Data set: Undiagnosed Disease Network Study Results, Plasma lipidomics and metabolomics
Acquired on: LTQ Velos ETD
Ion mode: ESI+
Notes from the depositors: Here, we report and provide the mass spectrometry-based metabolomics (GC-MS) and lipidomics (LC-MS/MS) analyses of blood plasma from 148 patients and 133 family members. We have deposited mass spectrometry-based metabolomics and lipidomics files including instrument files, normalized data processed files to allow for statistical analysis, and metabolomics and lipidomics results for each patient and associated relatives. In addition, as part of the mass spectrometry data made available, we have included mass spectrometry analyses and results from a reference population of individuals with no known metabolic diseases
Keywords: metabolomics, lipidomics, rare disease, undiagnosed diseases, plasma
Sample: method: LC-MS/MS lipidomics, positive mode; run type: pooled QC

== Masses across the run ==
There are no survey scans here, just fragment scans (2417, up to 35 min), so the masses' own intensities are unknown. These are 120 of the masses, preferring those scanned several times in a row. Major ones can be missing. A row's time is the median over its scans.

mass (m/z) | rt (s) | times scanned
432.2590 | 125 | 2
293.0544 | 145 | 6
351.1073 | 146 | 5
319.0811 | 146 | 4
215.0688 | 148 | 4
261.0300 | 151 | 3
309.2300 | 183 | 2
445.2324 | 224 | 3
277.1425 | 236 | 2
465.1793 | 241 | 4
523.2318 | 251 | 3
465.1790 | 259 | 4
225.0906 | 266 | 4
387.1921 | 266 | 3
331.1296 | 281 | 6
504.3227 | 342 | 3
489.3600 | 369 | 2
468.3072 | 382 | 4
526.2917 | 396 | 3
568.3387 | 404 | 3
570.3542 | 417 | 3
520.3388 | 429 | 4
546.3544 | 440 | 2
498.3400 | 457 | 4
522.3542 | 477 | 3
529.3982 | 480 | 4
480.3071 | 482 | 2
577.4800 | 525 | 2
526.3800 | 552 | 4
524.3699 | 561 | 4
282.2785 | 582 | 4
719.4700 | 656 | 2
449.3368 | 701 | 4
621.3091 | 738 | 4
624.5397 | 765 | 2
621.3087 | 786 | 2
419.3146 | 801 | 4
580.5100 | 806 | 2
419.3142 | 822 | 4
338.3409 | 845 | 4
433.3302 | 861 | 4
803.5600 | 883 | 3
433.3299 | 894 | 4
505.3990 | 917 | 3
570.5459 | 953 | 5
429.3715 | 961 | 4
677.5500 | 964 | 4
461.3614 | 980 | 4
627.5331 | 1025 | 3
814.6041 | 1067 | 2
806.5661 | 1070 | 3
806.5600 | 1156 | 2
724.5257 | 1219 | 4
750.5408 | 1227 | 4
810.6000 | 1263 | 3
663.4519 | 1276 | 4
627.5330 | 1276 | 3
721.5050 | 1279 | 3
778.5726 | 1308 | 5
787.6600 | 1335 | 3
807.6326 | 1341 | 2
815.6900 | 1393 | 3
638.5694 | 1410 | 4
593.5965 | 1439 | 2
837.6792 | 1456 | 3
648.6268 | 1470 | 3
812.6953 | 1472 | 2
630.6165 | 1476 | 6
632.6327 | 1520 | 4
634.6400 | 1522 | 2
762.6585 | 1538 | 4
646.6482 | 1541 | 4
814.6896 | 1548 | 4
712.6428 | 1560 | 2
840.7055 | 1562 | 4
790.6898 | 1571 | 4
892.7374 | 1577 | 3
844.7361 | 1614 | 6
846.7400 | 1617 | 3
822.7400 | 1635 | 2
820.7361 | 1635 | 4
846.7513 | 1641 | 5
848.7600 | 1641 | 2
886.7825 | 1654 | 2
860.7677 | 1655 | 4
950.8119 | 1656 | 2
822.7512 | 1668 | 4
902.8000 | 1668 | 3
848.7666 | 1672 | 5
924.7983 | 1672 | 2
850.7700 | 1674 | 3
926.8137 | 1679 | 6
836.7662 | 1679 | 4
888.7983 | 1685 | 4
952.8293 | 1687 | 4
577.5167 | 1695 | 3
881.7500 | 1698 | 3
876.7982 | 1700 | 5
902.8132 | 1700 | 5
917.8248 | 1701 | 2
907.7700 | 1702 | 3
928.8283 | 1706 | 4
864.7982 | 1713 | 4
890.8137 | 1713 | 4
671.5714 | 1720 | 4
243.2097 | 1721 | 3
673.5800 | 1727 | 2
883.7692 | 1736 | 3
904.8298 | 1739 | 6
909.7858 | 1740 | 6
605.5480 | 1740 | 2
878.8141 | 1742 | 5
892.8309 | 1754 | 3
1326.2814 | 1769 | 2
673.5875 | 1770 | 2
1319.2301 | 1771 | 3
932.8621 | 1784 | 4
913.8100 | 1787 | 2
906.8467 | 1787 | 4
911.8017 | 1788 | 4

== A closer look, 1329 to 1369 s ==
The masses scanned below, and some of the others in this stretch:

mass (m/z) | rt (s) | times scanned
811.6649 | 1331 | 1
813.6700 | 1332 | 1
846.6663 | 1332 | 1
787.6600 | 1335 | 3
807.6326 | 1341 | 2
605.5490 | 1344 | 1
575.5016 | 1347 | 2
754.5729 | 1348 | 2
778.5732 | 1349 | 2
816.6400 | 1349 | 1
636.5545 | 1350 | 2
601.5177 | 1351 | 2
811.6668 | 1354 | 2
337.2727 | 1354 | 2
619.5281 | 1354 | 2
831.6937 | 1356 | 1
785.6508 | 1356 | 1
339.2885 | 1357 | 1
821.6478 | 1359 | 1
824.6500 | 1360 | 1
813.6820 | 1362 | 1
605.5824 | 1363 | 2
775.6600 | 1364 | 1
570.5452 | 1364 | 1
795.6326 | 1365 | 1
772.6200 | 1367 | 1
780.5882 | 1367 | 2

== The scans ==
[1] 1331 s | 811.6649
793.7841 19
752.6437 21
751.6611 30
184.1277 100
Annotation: Ion formula probably C47H92N2O6P+. This scan alone may not settle the call. Some main peaks are unassigned, so the spectrum may be mixed.

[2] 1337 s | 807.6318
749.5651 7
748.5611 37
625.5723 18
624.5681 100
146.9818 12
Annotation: A weak lead: SM 40:2;O2, C45H89N2O6P, [M+Na]+.
Peak assignments:
- 146.9818 = C2H5NaO4P+
- 748.5611 = C42H80NNaO6P+

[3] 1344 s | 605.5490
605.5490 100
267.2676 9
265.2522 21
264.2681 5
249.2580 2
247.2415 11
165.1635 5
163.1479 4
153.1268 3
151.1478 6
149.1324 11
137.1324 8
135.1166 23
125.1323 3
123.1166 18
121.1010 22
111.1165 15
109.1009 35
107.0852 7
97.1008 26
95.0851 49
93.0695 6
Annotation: C39H73O4+; most likely C39H74O5 as [M+H-H2O]+. No structure assigned.
Peak assignments:
- 93.0695 = C7H9+
- 95.0851 = C7H11+
- 97.1008 = C7H13+
- 107.0852 = C8H11+
- 109.1009 = C8H13+
- 111.1165 = C8H15+
- 121.1010 = C9H13+
- 123.1166 = C9H15+
- 125.1323 = C9H17+
- 135.1166 = C10H15+
- 137.1324 = C10H17+
- 149.1324 = C11H17+
- 151.1478 = C11H19+
- 153.1268 = C10H17O+
- 163.1479 = C12H19+
- 165.1635 = C12H21+
- 247.2415 = C18H31+
- 249.2580 = C18H33+
- 265.2522 = C18H33O+
- 267.2676 = C18H35O+
- 605.5490 = C39H73O4+ precursor

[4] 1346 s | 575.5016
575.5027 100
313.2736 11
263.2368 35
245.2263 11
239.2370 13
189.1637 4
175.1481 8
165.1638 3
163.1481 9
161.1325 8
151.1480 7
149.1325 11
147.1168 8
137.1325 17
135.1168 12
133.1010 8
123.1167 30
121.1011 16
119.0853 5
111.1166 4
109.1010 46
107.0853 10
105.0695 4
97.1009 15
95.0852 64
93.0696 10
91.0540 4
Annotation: Ion formula C37H67O4+; adduct and structure open. Class: Glycerolipids.
Peak assignments:
- 91.0540 = C7H7+
- 93.0696 = C7H9+
- 95.0852 = C7H11+
- 97.1009 = C7H13+
- 105.0695 = C8H9+
- 107.0853 = C8H11+
- 109.1010 = C8H13+
- 111.1166 = C8H15+
- 119.0853 = C9H11+
- 121.1011 = C9H13+
- 123.1167 = C9H15+
- 133.1010 = C10H13+
- 135.1168 = C10H15+
- 137.1325 = C10H17+
- 147.1168 = C11H15+
- 149.1325 = C11H17+
- 151.1480 = C11H19+
- 161.1325 = C12H17+
- 163.1481 = C12H19+
- 165.1638 = C12H21+
- 175.1481 = C13H19+
- 189.1637 = C14H21+
- 239.2370 = C16H31O+
- 245.2263 = C18H29+
- 263.2368 = C18H31O+
- 313.2736 = C19H37O3+
- 575.5027 = C37H67O4+ precursor

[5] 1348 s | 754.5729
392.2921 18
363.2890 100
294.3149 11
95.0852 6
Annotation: Ion formula C43H81NO7P+; adduct and structure open.
Peak assignments:
- 95.0852 = C7H11+
- 294.3149 = C20H40N+
- 363.2890 = C23H39O3+
- 392.2921 = C20H43NO4P+

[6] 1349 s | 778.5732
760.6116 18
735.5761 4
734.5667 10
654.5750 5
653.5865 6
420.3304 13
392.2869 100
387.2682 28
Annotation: Ion formula probably C45H81NO7P+.

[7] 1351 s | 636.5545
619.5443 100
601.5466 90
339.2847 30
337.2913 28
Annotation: Ion formula C39H74NO5+; adduct and structure open. Some main peaks are unassigned, so the spectrum may be mixed.

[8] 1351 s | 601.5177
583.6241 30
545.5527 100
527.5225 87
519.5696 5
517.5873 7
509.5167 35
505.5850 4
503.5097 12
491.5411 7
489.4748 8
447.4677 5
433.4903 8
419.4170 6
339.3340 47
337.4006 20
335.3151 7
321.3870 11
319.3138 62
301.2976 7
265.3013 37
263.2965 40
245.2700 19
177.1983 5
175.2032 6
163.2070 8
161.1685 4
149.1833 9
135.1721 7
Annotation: Ion formula probably C39H69O4+. This scan alone may not settle the call.

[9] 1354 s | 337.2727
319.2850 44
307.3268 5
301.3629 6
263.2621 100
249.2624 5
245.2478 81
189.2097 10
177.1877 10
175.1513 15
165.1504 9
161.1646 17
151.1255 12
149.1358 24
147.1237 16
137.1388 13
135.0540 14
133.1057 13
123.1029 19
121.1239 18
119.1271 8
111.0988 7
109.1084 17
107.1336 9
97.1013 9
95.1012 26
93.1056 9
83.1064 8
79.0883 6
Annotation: Ion formula probably C21H37O3+.

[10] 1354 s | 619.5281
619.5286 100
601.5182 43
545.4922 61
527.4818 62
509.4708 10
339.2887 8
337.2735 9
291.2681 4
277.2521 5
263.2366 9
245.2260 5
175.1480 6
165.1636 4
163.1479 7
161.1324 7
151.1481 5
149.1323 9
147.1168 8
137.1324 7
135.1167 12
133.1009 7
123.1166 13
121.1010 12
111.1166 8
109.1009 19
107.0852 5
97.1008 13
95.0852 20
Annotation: C39H71O5+; most likely C39H70O5 as [M+H]+. No structure assigned.
Peak assignments:
- 95.0852 = C7H11+
- 97.1008 = C7H13+
- 107.0852 = C8H11+
- 109.1009 = C8H13+
- 111.1166 = C8H15+
- 121.1010 = C9H13+
- 123.1166 = C9H15+
- 133.1009 = C10H13+
- 135.1167 = C10H15+
- 137.1324 = C10H17+
- 147.1168 = C11H15+
- 149.1323 = C11H17+
- 151.1481 = C11H19+
- 161.1324 = C12H17+
- 163.1479 = C12H19+
- 165.1636 = C12H21+
- 175.1480 = C13H19+
- 245.2260 = C18H29+
- 263.2366 = C18H31O+
- 277.2521 = C19H33O+
- 291.2681 = C20H35O+
- 337.2735 = C21H37O3+
- 339.2887 = C21H39O3+
- 509.4708 = C36H61O+
- 527.4818 = C36H63O2+
- 545.4922 = C36H65O3+
- 601.5182 = C39H69O4+
- 619.5286 = C39H71O5+ precursor

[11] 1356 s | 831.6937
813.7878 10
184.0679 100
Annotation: Ion formula probably C47H96N2O7P+.

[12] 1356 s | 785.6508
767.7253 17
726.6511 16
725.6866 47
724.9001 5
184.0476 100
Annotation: Ion formula C45H90N2O6P+; adduct and structure open. This scan alone may not settle the call.

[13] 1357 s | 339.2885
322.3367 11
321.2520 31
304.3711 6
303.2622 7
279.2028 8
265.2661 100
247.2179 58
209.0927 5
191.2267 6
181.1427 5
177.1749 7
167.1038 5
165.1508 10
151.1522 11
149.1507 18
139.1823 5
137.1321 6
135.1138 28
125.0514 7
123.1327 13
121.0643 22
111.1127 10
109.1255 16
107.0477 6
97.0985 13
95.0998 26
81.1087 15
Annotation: Ion formula C21H39O3+; adduct and structure open. This scan alone may not settle the call.

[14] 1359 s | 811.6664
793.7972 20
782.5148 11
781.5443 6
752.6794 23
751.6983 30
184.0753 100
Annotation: Likely the lipid SM 42:3;O2 (C47H91N2O6P, [M+H]+). This scan alone may not settle the call.
Peak assignments:
- 184.0753 = C12H10NO+

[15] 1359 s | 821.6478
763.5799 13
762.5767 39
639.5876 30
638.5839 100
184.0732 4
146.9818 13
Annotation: C46H91N2NaO6P+; most likely C46H91N2O6P as [M+Na]+. No structure assigned. Class: Sphingolipids.
Peak assignments:
- 146.9818 = C2H5NaO4P+
- 762.5767 = C43H82NNaO6P+

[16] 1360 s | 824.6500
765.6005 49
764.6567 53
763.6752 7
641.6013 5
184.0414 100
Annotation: Ion formula probably C48H91NO7P+. This scan alone may not settle the call.

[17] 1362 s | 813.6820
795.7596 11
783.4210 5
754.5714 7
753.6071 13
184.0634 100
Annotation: C47H94N2O6P+; most likely C47H93N2O6P as [M+H]+. No structure assigned.

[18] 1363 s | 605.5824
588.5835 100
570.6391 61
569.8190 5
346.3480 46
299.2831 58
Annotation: Reads as inorganic or metal-containing ion. This scan alone may not settle the call.

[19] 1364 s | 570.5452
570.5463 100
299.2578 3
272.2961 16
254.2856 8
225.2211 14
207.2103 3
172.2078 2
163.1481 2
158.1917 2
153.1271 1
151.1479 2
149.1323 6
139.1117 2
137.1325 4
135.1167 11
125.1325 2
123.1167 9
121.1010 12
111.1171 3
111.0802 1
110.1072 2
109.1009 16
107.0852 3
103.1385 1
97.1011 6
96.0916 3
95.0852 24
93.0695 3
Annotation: Low-mass fragments fit 163.1481 C12H19+, 153.1271 C10H17O+, 151.1479 C11H19+, 149.1323 C11H17+, 139.1117 C9H15O+, 137.1325 C10H17+, 135.1167 C10H15+, 125.1325 C9H17+, 123.1167 C9H15+, 121.1010 C9H13+, 111.1171 C8H15+, 111.0802 C7H11O+, 109.1009 C8H13+, 107.0852 C8H11+, 97.1011 C7H13+, 95.0852 C7H11+, 93.0695 C7H9+.

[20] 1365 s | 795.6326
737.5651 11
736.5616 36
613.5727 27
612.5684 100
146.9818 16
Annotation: C44H89N2NaO6P+; most likely C44H89N2O6P as [M+Na]+. No structure assigned. Class: Sphingolipids.
Peak assignments:
- 146.9818 = C2H5NaO4P+
- 736.5616 = C41H80NNaO6P+

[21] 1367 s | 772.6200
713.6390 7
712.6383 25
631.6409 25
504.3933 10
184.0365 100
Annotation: Likely the lipid PC O-36:2 (C44H86NO7P, [M+H]+).
Peak assignments:
- 184.0365 = C4H11NO5P+

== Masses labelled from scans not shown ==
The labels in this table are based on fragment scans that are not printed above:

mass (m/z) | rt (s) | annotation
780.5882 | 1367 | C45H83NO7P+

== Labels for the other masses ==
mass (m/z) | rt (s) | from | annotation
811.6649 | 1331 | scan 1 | tentatively C47H92N2O6P+ (the spectrum may be mixed)
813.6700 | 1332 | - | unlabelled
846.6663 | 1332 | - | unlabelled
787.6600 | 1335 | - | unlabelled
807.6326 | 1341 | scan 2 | tentatively SM 40:2;O2, C45H89N2O6P [M+Na]+
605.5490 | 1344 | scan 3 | probably C39H74O5 [M+H-H2O]+
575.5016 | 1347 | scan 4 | C37H67O4+
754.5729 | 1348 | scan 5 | C43H81NO7P+
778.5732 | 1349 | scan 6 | tentatively C45H81NO7P+
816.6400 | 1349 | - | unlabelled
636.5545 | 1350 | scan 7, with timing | probably [M+NH4]+ of the molecule that gives 619.5281 (C39H70O5)
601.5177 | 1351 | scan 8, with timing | probably [M+H-H2O]+ of the molecule that gives 619.5281 (C39H70O5)
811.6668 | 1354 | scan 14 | likely SM 42:3;O2, C47H91N2O6P [M+H]+
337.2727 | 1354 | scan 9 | tentatively C21H37O3+
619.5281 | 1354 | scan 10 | probably C39H70O5 [M+H]+
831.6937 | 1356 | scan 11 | tentatively C47H96N2O7P+
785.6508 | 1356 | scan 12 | probably C45H90N2O6P+
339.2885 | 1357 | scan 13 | probably C21H39O3+
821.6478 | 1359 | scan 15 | probably C46H91N2O6P [M+Na]+
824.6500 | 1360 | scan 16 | tentatively C48H91NO7P+
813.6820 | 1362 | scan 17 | probably C47H93N2O6P [M+H]+
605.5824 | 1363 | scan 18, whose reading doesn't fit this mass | unlabelled
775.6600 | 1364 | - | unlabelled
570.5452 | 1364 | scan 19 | unlabelled
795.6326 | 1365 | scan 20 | probably C44H89N2O6P [M+Na]+
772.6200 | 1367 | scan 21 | likely PC O-36:2, C44H86NO7P [M+H]+

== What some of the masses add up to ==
- At 1354 s, 3 masses probably come from one molecule, C39H70O5: 619.5281 [M+H]+, 636.5545 [M+NH4]+ and 601.5177 [M+H-H2O]+.